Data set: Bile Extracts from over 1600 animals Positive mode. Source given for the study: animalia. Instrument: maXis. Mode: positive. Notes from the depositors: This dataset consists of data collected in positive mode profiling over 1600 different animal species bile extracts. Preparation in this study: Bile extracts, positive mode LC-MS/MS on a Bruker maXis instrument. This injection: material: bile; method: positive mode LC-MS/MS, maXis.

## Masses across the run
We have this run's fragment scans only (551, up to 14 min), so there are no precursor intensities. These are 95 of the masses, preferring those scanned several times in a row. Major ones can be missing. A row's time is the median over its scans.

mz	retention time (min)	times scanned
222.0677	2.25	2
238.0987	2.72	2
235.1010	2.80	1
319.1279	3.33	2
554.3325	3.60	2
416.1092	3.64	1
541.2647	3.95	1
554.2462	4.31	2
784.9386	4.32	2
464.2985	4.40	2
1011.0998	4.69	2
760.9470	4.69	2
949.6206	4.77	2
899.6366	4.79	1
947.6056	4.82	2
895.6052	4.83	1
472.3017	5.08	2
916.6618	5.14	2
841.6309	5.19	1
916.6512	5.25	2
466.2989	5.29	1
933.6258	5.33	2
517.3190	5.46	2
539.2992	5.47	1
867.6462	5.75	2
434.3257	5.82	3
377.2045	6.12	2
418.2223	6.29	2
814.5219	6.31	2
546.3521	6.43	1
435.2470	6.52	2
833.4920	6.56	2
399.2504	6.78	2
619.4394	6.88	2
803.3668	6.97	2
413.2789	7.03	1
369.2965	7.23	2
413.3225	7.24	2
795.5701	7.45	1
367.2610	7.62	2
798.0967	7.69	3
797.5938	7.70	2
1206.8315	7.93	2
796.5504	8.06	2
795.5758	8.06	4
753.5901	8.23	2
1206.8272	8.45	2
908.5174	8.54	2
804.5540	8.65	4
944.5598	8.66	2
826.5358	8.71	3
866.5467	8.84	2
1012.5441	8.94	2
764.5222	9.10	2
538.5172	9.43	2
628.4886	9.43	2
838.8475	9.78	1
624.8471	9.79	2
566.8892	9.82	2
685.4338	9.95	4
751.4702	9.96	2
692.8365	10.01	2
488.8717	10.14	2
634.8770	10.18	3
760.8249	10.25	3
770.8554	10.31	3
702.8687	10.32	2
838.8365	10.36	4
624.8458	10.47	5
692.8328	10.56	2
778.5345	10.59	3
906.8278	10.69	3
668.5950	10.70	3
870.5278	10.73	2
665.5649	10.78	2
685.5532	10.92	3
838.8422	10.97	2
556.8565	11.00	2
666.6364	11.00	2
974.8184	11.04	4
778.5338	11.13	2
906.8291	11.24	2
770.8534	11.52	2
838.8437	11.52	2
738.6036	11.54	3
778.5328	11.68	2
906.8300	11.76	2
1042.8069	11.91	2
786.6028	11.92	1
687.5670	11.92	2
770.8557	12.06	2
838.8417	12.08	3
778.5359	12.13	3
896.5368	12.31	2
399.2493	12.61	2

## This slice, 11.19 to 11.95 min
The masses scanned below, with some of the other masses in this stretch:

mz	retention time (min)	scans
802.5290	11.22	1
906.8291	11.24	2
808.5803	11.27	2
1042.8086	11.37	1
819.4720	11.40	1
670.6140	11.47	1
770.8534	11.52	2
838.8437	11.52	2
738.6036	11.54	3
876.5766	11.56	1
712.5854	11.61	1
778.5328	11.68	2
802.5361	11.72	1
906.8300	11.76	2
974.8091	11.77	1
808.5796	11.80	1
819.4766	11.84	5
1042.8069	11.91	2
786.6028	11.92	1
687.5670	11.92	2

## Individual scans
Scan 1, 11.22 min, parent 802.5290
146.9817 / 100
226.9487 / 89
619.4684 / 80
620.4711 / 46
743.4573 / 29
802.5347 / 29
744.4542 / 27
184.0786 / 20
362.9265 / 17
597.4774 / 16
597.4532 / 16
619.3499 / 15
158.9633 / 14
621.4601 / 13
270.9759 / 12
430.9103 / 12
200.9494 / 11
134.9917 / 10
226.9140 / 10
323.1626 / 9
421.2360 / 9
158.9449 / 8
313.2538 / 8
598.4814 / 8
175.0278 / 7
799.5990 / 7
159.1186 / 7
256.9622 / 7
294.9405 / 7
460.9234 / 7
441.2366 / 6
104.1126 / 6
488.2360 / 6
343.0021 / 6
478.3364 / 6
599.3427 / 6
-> Best ion formula, uncertain: C46H77NO8P+. A better scan would help confirm this. Some main peaks are unassigned, so the spectrum may be mixed.

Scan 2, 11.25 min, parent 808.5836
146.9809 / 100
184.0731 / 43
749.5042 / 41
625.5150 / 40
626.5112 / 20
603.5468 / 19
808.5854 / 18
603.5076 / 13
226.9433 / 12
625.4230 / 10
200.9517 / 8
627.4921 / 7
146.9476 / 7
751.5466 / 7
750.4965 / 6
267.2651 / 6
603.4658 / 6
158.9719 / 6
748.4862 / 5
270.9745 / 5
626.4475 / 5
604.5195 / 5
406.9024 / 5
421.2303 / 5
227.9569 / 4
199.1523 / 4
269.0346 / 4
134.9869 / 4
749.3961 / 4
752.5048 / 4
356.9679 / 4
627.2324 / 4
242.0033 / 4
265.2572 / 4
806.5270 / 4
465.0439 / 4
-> Best ion formula, uncertain: C46H83NO8P+. Estimated probability 0.76. Likely class: Glycerophospholipids.
Annotated peaks:
808.5854 precursor
749.5042 C43H74O8P+ (loss of C3H9N)
626.4475 C35H65NO6P+
625.4230 C35H62O7P+
603.5076 C35H72O5P+
269.0346 C15H10O3P+
267.2651 C18H35O+
184.0731 C5H15NO4P+
146.9476 C3O5P+

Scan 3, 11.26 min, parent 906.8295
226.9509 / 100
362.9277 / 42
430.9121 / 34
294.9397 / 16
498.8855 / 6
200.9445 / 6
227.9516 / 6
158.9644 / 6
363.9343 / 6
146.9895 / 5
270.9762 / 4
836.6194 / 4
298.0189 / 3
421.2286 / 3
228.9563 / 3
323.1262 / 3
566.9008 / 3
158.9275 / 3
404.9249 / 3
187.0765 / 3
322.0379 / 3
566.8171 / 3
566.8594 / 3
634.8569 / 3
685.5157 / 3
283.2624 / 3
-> Reads as salt cluster ion. Estimated probability 0.90.

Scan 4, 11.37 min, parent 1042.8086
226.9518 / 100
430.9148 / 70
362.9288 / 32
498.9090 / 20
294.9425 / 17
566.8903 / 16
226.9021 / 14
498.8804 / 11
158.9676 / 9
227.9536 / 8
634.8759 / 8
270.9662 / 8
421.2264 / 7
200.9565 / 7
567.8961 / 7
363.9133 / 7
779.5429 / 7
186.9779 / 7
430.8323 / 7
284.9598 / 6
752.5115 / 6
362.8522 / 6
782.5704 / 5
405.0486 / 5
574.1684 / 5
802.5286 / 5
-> Reads as salt cluster ion (C15H11O26F6Na14+). Estimated probability 0.94.

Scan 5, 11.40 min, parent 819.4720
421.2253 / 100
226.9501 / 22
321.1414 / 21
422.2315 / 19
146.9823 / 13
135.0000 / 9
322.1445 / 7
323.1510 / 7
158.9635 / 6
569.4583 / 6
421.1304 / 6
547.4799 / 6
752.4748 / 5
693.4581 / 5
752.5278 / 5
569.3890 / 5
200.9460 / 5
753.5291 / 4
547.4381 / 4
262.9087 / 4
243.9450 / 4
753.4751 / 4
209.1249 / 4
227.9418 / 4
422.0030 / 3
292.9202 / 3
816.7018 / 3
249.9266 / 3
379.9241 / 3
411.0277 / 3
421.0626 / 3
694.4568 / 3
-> Best ion formula, uncertain: C36H78NaO14P2+. A better scan would help confirm this. Estimated probability 0.72.
Annotated peaks:
569.3890 C28H57O11+
226.9501 C4H5O7P2+

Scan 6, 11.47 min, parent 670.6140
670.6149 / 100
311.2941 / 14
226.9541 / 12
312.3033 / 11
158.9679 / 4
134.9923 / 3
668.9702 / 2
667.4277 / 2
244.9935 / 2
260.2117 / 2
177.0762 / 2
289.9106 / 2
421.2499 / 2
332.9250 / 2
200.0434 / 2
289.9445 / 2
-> Best ion formula, uncertain: C44H80NO3+. A better scan would help confirm this.

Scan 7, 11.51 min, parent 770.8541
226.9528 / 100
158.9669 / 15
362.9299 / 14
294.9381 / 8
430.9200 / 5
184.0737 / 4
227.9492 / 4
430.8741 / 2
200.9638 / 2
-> Reads as salt cluster ion. Estimated probability 0.90.

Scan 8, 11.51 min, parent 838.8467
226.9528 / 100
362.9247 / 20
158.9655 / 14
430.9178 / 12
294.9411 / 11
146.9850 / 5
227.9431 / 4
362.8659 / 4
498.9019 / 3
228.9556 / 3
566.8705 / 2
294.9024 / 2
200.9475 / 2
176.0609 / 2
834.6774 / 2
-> Reads as salt cluster ion (C12H8O20F6Na11+). Estimated probability 0.89.

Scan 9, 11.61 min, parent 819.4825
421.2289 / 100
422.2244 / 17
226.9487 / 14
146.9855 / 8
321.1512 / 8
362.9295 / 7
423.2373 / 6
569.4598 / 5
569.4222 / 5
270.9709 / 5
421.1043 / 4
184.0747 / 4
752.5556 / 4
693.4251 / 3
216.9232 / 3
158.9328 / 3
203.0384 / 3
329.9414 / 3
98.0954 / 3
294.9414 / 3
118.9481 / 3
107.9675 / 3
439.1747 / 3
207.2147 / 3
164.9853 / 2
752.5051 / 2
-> Best ion formula, uncertain: C36H78NaO14P2+. A better scan would help confirm this. Estimated probability 0.80.

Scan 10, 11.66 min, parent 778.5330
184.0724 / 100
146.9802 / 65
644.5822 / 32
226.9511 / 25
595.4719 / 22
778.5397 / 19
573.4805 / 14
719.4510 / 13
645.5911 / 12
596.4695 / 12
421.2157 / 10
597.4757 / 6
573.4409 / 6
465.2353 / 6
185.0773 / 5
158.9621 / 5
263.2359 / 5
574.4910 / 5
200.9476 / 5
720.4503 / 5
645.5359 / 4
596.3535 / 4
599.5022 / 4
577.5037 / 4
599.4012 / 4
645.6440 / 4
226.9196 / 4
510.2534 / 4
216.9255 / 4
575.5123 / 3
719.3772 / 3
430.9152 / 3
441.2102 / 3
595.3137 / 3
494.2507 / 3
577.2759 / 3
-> Ion C44H77NO8P+, likely [M+H]+ of C44H76NO8P; structure open. Estimated probability 0.82. Likely class: Glycerophospholipids.
Annotated peaks:
778.5397 precursor
720.4503 C40H67NO8P+ (loss of C4H10)
645.5359 C41H74O3P+
573.4409 C36H62O3P+
465.2353 C25H38O6P+
263.2359 C18H31O+
184.0724 C5H15NO4P+

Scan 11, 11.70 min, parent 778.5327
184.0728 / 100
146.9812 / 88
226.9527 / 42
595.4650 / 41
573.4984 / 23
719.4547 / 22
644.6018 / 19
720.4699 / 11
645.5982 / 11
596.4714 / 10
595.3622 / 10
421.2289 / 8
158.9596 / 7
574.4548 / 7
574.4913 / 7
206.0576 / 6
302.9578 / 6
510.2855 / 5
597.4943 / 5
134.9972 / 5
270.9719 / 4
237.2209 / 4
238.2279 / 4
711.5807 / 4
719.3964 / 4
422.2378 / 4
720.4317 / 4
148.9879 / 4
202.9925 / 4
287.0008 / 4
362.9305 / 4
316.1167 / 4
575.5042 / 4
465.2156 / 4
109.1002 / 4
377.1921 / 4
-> Ion C44H77NO8P+, likely [M+H]+ of C44H76NO8P; structure open. Estimated probability 0.76. Likely class: Glycerophospholipids.
Annotated peaks:
574.4548 C32H65NO5P+
237.2209 C16H29O+
202.9925 C3H8O8P+
184.0728 C5H15NO4P+

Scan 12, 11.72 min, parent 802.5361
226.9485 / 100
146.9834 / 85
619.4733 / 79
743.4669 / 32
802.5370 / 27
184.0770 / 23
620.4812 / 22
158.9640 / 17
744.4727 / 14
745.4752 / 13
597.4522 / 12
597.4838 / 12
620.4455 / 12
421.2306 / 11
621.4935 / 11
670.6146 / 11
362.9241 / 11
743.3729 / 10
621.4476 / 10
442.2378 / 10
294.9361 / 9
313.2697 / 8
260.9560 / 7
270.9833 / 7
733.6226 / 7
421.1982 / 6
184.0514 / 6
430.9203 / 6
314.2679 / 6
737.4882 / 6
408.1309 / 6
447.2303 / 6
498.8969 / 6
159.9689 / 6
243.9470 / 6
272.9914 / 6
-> Best ion formula, uncertain: C46H77NO8P+. Estimated probability 0.76. Likely class: Glycerophospholipids.
Annotated peaks:
802.5370 precursor
745.4752 C43H70O8P+ (loss of C3H7N)
743.4669 C43H68O8P+ (loss of C3H9N)
737.4882 C45H70O6P+
447.2303 C25H36O5P+
314.2679 C18H36NO3+
313.2697 C19H37O3+
146.9834 C4H4O4P+

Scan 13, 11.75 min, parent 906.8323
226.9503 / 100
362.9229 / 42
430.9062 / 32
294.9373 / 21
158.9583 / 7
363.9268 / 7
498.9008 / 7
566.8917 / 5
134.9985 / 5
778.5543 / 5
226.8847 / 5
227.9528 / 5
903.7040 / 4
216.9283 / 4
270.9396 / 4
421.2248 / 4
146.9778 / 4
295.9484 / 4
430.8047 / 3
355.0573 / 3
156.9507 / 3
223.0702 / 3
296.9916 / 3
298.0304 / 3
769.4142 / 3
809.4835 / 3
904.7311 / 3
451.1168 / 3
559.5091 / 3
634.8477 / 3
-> Reads as salt cluster ion (C13H13O26Na14+). A better scan would help confirm this. Estimated probability 0.88.

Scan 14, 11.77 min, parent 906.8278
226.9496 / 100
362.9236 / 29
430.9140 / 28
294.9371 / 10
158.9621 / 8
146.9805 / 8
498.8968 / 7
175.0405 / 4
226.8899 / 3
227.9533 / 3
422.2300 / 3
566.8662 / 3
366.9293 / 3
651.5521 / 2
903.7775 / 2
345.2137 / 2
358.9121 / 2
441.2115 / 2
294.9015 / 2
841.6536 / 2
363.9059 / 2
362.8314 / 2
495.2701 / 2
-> Reads as salt cluster ion. Estimated probability 0.90.

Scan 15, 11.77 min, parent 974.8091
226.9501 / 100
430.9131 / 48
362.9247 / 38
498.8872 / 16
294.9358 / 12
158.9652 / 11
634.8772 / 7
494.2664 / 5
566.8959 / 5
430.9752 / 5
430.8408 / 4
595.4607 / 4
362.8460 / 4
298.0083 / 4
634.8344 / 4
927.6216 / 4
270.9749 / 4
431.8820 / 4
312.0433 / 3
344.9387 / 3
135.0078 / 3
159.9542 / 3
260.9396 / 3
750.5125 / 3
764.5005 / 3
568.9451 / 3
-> Reads as salt cluster ion. Estimated probability 0.88.

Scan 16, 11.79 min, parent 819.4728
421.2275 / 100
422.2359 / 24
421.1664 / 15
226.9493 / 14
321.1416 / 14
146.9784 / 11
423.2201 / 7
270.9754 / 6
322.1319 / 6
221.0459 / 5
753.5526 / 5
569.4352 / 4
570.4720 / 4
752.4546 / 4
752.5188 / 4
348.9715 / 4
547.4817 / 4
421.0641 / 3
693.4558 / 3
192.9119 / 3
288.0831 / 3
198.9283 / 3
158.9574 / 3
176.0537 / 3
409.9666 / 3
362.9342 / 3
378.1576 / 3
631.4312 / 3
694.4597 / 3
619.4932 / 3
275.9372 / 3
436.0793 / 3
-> Best ion formula, uncertain: C36H78NaO14P2+. Estimated probability 0.74.

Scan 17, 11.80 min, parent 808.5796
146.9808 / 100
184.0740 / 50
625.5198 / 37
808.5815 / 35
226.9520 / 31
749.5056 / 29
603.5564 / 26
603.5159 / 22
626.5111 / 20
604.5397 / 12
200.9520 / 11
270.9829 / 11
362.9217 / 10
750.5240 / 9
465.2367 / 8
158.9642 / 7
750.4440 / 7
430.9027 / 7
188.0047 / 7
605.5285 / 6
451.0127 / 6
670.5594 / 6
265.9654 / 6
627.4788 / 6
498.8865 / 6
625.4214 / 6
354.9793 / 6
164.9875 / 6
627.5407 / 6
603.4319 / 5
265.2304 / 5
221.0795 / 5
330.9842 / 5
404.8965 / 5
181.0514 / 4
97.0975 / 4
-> Best ion formula, uncertain: C44H84NNaO8P+. Estimated probability 0.59. Likely class: Glycerophospholipids.
Annotated peaks:
808.5815 precursor
749.5056 C41H75NaO8P+ (loss of C3H9N)
465.2367 C23H39NaO6P+
146.9808 C2H5NaO4P+

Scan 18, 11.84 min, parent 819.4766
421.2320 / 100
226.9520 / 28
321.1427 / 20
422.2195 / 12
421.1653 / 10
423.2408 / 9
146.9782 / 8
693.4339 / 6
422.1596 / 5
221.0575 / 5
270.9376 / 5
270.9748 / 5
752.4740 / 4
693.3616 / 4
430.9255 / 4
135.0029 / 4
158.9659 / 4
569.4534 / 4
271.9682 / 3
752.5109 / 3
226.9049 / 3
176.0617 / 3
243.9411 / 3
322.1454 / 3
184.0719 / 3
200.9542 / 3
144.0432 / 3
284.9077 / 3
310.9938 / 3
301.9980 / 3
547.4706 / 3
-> Best ion formula, uncertain: C36H78NaO14P2+. Estimated probability 0.74.
Annotated peaks:
226.9520 C4H5O7P2+

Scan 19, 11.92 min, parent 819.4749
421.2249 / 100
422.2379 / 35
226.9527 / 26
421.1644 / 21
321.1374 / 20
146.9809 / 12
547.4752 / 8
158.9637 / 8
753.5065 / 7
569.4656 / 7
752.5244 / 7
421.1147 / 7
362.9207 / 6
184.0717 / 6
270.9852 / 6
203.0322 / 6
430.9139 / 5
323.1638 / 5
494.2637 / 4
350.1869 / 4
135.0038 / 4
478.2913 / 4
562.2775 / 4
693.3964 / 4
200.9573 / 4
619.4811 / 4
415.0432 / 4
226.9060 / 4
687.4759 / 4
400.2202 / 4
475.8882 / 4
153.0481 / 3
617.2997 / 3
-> Best ion formula, uncertain: C36H78NaO14P2+. Estimated probability 0.74.

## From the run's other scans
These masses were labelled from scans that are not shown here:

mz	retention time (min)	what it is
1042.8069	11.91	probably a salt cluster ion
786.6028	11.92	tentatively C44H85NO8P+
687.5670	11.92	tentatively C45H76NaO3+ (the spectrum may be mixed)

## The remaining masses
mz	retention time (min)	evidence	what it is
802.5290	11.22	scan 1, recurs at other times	tentatively C46H77NO8P+ (the spectrum may be mixed) (perhaps background, or a peak's tail)
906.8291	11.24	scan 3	probably a salt cluster ion
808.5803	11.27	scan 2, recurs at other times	tentatively C46H83NO8P+ (perhaps background, or a peak's tail)
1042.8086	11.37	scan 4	probably a salt cluster ion
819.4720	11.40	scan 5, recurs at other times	tentatively C36H78NaO14P2+ (perhaps background, or a peak's tail)
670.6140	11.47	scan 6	tentatively C44H80NO3+
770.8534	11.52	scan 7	probably a salt cluster ion
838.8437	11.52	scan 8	probably a salt cluster ion
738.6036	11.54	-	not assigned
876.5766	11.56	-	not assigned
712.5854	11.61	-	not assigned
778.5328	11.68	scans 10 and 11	probably C44H76NO8P [M+H]+
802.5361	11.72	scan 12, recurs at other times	tentatively C46H77NO8P+ (perhaps background, or a peak's tail)
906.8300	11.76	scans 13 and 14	probably a salt cluster ion
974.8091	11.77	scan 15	probably a salt cluster ion
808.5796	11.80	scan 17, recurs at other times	tentatively C44H84NNaO8P+ (perhaps background, or a peak's tail)
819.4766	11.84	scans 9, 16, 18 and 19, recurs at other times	tentatively C36H78NaO14P2+ (perhaps background, or a peak's tail)